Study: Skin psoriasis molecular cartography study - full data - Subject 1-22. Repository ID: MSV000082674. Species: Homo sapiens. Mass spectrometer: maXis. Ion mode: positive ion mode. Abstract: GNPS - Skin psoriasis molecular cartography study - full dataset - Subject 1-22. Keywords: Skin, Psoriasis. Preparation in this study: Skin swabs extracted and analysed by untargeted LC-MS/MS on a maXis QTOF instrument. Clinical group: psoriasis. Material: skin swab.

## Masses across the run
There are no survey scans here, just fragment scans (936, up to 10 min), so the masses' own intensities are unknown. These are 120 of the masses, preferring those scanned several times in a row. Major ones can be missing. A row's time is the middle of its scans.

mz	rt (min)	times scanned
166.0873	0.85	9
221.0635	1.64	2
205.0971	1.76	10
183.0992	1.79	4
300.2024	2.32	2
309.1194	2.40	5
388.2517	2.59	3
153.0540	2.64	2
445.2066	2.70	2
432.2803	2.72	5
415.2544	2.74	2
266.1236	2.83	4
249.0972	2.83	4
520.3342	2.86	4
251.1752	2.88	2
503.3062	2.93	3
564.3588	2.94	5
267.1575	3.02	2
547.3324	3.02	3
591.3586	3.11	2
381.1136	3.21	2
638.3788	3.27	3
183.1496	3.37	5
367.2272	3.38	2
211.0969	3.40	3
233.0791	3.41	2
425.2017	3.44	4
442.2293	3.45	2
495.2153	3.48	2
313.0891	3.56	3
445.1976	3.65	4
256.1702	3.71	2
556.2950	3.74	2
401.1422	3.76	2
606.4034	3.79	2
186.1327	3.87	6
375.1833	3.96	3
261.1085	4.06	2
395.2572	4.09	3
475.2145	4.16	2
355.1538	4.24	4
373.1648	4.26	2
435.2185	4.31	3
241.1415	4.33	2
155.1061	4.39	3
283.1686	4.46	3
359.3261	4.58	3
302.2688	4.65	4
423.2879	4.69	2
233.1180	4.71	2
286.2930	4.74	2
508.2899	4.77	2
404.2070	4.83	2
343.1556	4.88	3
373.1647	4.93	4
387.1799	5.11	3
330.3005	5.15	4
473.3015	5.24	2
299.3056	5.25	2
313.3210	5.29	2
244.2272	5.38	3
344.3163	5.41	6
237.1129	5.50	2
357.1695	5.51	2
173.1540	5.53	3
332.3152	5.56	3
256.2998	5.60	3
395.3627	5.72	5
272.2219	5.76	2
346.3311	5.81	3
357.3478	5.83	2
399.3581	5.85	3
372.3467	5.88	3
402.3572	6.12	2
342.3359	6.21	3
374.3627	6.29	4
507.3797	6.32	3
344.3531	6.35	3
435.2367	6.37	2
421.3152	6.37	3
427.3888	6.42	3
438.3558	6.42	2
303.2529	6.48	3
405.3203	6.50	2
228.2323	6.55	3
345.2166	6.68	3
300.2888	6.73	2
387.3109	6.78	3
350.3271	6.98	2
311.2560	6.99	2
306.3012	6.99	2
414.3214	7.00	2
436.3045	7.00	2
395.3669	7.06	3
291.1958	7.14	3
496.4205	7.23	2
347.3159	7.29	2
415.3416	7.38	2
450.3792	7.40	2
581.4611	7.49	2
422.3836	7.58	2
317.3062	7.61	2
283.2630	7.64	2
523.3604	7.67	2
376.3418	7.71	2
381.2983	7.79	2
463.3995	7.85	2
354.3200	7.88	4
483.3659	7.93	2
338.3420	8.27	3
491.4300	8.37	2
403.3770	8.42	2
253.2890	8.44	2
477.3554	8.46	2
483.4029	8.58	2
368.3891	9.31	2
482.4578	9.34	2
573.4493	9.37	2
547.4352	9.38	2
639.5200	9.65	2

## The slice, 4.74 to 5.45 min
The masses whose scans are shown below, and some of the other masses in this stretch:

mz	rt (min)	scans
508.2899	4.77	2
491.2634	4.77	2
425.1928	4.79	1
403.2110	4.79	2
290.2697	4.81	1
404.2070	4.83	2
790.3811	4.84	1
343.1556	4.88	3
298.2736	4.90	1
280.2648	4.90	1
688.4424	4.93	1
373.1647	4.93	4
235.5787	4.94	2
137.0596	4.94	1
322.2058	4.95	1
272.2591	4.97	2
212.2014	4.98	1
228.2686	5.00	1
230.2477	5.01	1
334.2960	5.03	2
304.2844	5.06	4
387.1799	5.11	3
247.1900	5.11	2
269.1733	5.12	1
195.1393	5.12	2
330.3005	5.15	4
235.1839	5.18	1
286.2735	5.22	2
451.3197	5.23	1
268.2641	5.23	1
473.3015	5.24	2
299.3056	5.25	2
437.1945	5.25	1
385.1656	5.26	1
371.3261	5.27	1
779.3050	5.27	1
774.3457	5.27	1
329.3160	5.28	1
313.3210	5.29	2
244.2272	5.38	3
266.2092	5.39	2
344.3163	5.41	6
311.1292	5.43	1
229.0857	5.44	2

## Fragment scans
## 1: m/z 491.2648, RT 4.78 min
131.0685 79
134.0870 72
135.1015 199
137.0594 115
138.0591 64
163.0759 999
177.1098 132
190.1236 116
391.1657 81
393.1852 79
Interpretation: Tentative composition C28H35N4O4+.
Assigned peaks: 135.1015 C6H15O3+; 137.0594 C8H9O2+; 163.0759 C10H11O2+; 190.1236 C12H16NO+; 391.1657 C23H23N2O4+

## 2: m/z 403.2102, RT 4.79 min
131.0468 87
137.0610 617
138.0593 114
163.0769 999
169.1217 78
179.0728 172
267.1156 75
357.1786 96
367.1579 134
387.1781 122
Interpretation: C23H31O6+; most likely C23H30O6 as [M+H]+. No structure assigned. This scan alone may not settle the call.
Assigned peaks: 137.0610 C8H9O2+; 163.0769 C10H11O2+; 169.1217 C10H17O2+; 387.1781 C22H27O6+
Chance of each structure for C23H30O6 [M+H]+: CCOC(CCc1ccc(O)c(OC)c1)CC(=O)CCc1ccc(O)c(OC)c1 (in silico): 0.14; other: 0.86

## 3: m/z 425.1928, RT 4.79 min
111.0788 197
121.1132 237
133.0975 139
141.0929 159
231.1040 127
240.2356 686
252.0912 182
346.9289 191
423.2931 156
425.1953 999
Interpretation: Elutes with scan 2, and the two masses fit one molecule, C23H30O6, as [M+H]+ there and [M+Na]+ here. The ion is then C23H30NaO6+.

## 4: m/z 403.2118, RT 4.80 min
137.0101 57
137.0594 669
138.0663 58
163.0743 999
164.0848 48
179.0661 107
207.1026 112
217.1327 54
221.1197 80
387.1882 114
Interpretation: Tentative composition C23H31O6+. This scan alone may not settle the call.

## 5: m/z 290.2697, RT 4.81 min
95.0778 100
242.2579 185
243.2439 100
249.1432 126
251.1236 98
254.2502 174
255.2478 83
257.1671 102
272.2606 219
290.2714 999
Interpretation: C16H36NO3+; most likely C16H35NO3 as [M+H]+. No structure assigned.

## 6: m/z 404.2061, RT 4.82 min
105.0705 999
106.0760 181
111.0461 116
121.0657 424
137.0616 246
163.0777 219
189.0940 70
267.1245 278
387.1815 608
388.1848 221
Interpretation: Tentative composition C22H30NO6+. This scan alone may not settle the call.
Assigned peaks: 105.0705 C8H9+; 121.0657 C8H9O+; 267.1245 C14H19O5+; 387.1815 C22H27O6+
Chance of each structure for C22H26O6 [M+NH4]+: Cc1ccc(C2OC3COC(c4ccc(C)cc4)OC3C(C(O)CO)O2)cc1: 0.11; other: 0.89

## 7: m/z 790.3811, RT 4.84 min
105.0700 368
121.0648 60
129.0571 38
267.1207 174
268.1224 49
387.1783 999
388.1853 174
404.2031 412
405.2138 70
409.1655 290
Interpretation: Tentative composition C44H56NO12+. Another ion of the same compound would help confirm this.
Assigned peaks: 105.0700 C8H9+; 121.0648 C8H9O+; 387.1783 C22H27O6+; 388.1853 C29H24O+•; 404.2031 C29H26NO+; 405.2138 C19H33O9+; 409.1655 C24H25O6+

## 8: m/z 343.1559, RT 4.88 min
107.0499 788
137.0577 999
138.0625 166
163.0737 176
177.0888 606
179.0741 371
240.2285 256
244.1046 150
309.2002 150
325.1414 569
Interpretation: Tentative composition C20H23O5+. Some main peaks are unassigned, so the spectrum may be mixed.

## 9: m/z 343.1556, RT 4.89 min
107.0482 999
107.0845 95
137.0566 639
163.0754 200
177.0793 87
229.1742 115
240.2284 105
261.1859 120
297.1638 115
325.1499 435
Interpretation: Tentative composition C20H23O5+. This scan alone may not settle the call.

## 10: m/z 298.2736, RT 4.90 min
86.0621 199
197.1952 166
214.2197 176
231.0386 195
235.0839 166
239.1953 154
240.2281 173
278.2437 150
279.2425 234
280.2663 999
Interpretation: Ion formula C18H36NO2+; adduct and structure open. Some main peaks are unassigned, so the spectrum may be mixed.

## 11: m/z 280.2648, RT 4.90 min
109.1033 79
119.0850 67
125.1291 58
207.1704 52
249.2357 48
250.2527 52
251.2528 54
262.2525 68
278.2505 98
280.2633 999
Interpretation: Tentative composition C18H34NO+.

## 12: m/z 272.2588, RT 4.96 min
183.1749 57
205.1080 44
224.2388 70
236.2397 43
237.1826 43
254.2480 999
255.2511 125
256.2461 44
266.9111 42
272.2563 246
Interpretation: Ion formula C16H34NO2+; adduct and structure open. This scan alone may not settle the call.
Assigned peaks: 183.1749 C12H23O+; 224.2388 C15H30N+; 254.2480 C16H32NO+; 272.2563 precursor
Chance of each structure for C16H33NO2 [M+H]+: 3-dehydrohexadecasphinganine, CCCCCCCCCCCCCC(=O)C(N)CO: 0.18; N-decyl-5-hydroxyhexanamide, CCCCCCCCCCNC(=O)CCCC(C)O: 0.08; other: 0.74

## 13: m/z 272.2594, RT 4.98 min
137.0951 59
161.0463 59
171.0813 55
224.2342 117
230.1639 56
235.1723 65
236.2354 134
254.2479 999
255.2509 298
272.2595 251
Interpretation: C16H34NO2+; most likely C16H33NO2 as [M+H]+. No structure assigned. This scan alone may not settle the call.
Assigned peaks: 137.0951 C9H13O+; 254.2479 C16H32NO+; 272.2595 precursor

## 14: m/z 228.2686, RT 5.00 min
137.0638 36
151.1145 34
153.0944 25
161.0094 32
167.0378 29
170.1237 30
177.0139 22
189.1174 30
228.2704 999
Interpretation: Tentative composition C15H34N+.

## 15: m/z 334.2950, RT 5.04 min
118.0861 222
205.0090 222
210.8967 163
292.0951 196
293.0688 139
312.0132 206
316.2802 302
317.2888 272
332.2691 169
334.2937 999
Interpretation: Tentative composition C18H40NO4+. This scan alone may not settle the call.

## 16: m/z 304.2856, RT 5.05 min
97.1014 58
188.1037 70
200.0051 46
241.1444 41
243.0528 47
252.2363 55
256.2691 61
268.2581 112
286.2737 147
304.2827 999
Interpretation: Tentative composition C17H38NO3+. This scan alone may not settle the call.

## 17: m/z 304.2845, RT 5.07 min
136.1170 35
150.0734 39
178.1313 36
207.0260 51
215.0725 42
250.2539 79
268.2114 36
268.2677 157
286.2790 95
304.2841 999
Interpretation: Tentative composition C17H38NO3+.

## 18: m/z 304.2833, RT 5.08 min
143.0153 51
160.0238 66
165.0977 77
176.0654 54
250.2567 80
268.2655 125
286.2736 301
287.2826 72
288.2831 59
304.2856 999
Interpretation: Tentative composition C17H38NO3+.

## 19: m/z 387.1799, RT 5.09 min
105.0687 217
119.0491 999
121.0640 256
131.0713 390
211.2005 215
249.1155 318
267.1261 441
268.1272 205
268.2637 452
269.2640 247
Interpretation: Tentative composition C22H27O6+.

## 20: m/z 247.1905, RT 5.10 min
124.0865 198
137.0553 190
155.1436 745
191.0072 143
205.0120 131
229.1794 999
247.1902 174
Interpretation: Lipid MG 10:0 (C13H26O4, [M+H]+); chains and positions are not fixed. This scan alone may not settle the call.
Assigned peaks: 155.1436 C10H19O+; 229.1794 C13H25O3+; 247.1902 precursor

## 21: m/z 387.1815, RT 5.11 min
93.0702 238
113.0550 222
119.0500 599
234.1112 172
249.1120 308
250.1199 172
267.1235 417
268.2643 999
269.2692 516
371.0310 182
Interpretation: Tentative composition C22H27O6+. This scan alone may not settle the call.

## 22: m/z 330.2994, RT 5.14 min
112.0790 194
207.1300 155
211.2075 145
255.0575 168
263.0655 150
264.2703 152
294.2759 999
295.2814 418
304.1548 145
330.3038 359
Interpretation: Tentative composition C19H40NO3+.

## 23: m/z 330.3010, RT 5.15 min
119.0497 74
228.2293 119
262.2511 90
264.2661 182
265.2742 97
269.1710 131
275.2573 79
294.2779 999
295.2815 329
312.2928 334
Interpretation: Ion formula C19H40NO3+; adduct and structure open. This scan alone may not settle the call.
Assigned peaks: 275.2573 C16H35O3+; 294.2779 C19H36NO+; 312.2928 C19H38NO2+

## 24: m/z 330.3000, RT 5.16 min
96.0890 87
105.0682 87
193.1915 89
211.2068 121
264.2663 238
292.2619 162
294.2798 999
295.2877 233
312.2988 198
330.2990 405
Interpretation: Ion formula C19H40NO3+; adduct and structure open.
Assigned peaks: 211.2068 C14H27O+; 294.2798 C19H36NO+; 330.2990 precursor

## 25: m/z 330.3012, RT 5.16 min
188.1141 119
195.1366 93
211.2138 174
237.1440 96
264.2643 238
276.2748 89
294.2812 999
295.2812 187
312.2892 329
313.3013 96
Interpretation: C19H40NO3+; most likely C19H39NO3 as [M+H]+. No structure assigned.
Assigned peaks: 294.2812 C19H36NO+; 312.2892 C19H38NO2+
Chance of each structure for C19H39NO3 [M+H]+: 3,4-dihydroxy-N-pentadecylbutanamide, CCCCCCCCCCCCCCCNC(=O)CC(O)CO: 0.06; CCCCCCCCCCCCCCC(O)CC(=O)NCCO (in silico): 0.05; Penaresidin B, CC(C)CC(O)CCCCCCCCCCC1NC(CO)C1O: 0.04; other: 0.85

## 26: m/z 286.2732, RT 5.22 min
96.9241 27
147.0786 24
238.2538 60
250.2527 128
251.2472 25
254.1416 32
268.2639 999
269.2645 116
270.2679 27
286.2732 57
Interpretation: C17H36NO2+; most likely C17H35NO2 as [M+H]+. No structure assigned. This scan alone may not settle the call.
Assigned peaks: 238.2538 C16H32N+; 250.2527 C17H32N+; 268.2639 C17H34NO+; 286.2732 precursor

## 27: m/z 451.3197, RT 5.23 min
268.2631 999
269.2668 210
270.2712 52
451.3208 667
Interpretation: [M+H]+ of C22H46N2O5S; a weak lead is CCCCCCCCCCCCCC(=O)NCCC[N+](C)(C)CC(O)CS(=O)(=O)[O-] or something close to it.
Assigned peaks: 268.2631 C17H34NO+; 451.3208 precursor

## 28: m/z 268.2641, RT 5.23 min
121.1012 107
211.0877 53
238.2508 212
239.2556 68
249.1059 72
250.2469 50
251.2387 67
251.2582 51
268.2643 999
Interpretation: Ion formula C17H34NO+; adduct and structure open.

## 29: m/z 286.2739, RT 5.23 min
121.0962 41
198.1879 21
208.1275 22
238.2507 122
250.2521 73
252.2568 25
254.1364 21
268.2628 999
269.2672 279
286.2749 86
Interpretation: C17H36NO2+; most likely C17H35NO2 as [M+H]+. No structure assigned. This scan alone may not settle the call.
Assigned peaks: 250.2521 C17H32N+; 268.2628 C17H34NO+; 286.2749 precursor

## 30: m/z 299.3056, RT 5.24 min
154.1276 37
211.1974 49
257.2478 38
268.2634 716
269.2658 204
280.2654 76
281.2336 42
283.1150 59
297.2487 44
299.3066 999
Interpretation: C18H39N2O+; most likely C18H38N2O as [M+H]+. No structure assigned. This scan alone may not settle the call.
Assigned peaks: 268.2634 C17H34NO+; 299.3066 precursor
Chance of each structure for C18H38N2O [M+H]+: N-[3-(methylamino)propyl]tetradecanamide, CCCCCCCCCCCCCC(=O)NCCCNC: 0.20; other: 0.80

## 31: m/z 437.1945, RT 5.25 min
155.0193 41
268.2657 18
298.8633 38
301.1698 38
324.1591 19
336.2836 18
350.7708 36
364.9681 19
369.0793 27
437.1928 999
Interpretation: Tentative composition C24H30NaO6+. Another ion of the same compound would help confirm this.

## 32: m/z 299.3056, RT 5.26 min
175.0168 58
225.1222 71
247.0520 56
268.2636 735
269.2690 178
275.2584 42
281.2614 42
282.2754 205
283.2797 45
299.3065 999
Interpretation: C18H39N2O+; most likely C18H38N2O as [M+H]+. No structure assigned. This scan alone may not settle the call.
Assigned peaks: 268.2636 C17H34NO+; 299.3065 precursor
Chance of each structure for C18H38N2O [M+H]+: N-[3-(methylamino)propyl]tetradecanamide, CCCCCCCCCCCCCC(=O)NCCCNC: 0.35; other: 0.65

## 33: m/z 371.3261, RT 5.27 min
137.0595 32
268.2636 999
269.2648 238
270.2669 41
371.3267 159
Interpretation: Tentative composition C21H43N2O3+.
Assigned peaks: 268.2636 C17H34NO+; 371.3267 precursor

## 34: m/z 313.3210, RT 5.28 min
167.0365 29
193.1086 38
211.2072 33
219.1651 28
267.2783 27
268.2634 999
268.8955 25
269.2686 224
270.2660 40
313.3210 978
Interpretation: [M+H]+ of C19H40N2O; probably N-[3-(dimethylamino)propyl]tetradecanamide, CCCCCCCCCCCCCC(=O)NCCCN(C)C or a near isomer. Class: Fatty Acyls.
Assigned peaks: 268.2634 C17H34NO+; 313.3210 precursor

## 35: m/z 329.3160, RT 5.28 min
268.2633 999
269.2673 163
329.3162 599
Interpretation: [M+H]+ of C19H40N2O2; probably N,N-dimethyl-3-(tetradecanoylamino)propan-1-amine oxide, CCCCCCCCCCCCCC(=O)NCCC[N+](C)(C)[O-] or a near isomer.
Assigned peaks: 268.2633 C17H34NO+; 329.3162 precursor

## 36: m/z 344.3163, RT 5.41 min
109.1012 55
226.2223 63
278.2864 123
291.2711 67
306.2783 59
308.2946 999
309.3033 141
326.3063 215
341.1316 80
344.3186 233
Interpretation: C20H42NO3+; most likely C20H41NO3 as [M+H]+. No structure assigned.
Assigned peaks: 109.1012 C8H13+; 278.2864 C19H36N+; 308.2946 C20H38NO+; 326.3063 C20H40NO2+; 344.3186 precursor

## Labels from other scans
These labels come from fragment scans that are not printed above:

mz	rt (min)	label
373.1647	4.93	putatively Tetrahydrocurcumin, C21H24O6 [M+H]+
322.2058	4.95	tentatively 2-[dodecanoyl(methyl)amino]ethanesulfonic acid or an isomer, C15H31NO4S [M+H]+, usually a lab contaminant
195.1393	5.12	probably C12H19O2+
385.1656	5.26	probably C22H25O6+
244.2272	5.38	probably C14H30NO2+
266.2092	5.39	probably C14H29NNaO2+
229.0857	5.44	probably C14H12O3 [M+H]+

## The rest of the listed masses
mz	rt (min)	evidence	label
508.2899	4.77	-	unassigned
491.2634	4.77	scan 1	tentatively C28H35N4O4+
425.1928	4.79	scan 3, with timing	probably [M+Na]+ of the molecule that gives 403.2110 (C23H30O6)
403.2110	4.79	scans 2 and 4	probably C23H30O6 [M+H]+
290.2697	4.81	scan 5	probably C16H35NO3 [M+H]+
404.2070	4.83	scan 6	tentatively C22H30NO6+
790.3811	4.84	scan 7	tentatively C44H56NO12+
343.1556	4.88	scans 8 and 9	tentatively C20H23O5+ (the spectrum may be mixed)
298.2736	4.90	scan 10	probably C18H36NO2+ (the spectrum may be mixed)
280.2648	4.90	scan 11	tentatively C18H34NO+
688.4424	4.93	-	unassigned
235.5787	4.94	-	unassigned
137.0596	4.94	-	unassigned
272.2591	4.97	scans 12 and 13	probably C16H33NO2 [M+H]+
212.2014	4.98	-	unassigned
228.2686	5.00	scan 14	tentatively C15H34N+
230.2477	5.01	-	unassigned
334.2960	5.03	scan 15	tentatively C18H40NO4+
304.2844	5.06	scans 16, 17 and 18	tentatively C17H38NO3+
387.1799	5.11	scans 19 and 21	tentatively C22H27O6+
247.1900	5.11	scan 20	likely MG 10:0, C13H26O4 [M+H]+
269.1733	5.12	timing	probably [M+Na]+ of the molecule that gives 247.1900 (likely MG 10:0)
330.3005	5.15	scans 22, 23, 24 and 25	probably C19H39NO3 [M+H]+
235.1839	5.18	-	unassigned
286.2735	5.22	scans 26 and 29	probably C17H35NO2 [M+H]+
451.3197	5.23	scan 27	tentatively CCCCCCCCCCCCCC(=O)NCCC[N+](C)(C)CC(O)CS(=O)(=O)[O-] or an isomer, C22H46N2O5S [M+H]+, usually a lab contaminant
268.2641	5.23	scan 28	probably C17H34NO+
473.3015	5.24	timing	probably [M+Na]+ of the molecule that gives 451.3197 (C22H46N2O5S), usually a lab contaminant
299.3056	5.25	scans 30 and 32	probably C18H38N2O [M+H]+
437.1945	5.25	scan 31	tentatively C24H30NaO6+
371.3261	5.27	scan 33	tentatively C21H43N2O3+
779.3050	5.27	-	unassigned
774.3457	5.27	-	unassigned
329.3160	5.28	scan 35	likely N,N-dimethyl-3-(tetradecanoylamino)propan-1-amine oxide or an isomer, C19H40N2O2 [M+H]+, usually a lab contaminant
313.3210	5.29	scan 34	likely N-[3-(dimethylamino)propyl]tetradecanamide or an isomer, C19H40N2O [M+H]+, usually a lab contaminant
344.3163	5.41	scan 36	probably C20H41NO3 [M+H]+
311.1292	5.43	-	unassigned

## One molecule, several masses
- At 4.79 min, 2 masses probably come from one molecule, C23H30O6: 403.2110 [M+H]+ and 425.1928 [M+Na]+.
- At 5.11 min, 2 masses probably come from one molecule, likely MG 10:0 (C13H26O4): 247.1900 [M+H]+ and 269.1733 [M+Na]+.
- At 5.23 min, 2 masses probably come from one molecule, tentatively CCCCCCCCCCCCCC(=O)NCCC[N+](C)(C)CC(O)CS(=O)(=O)[O-] or an isomer (C22H46N2O5S), usually a lab contaminant: 451.3197 [M+H]+ and 473.3015 [M+Na]+.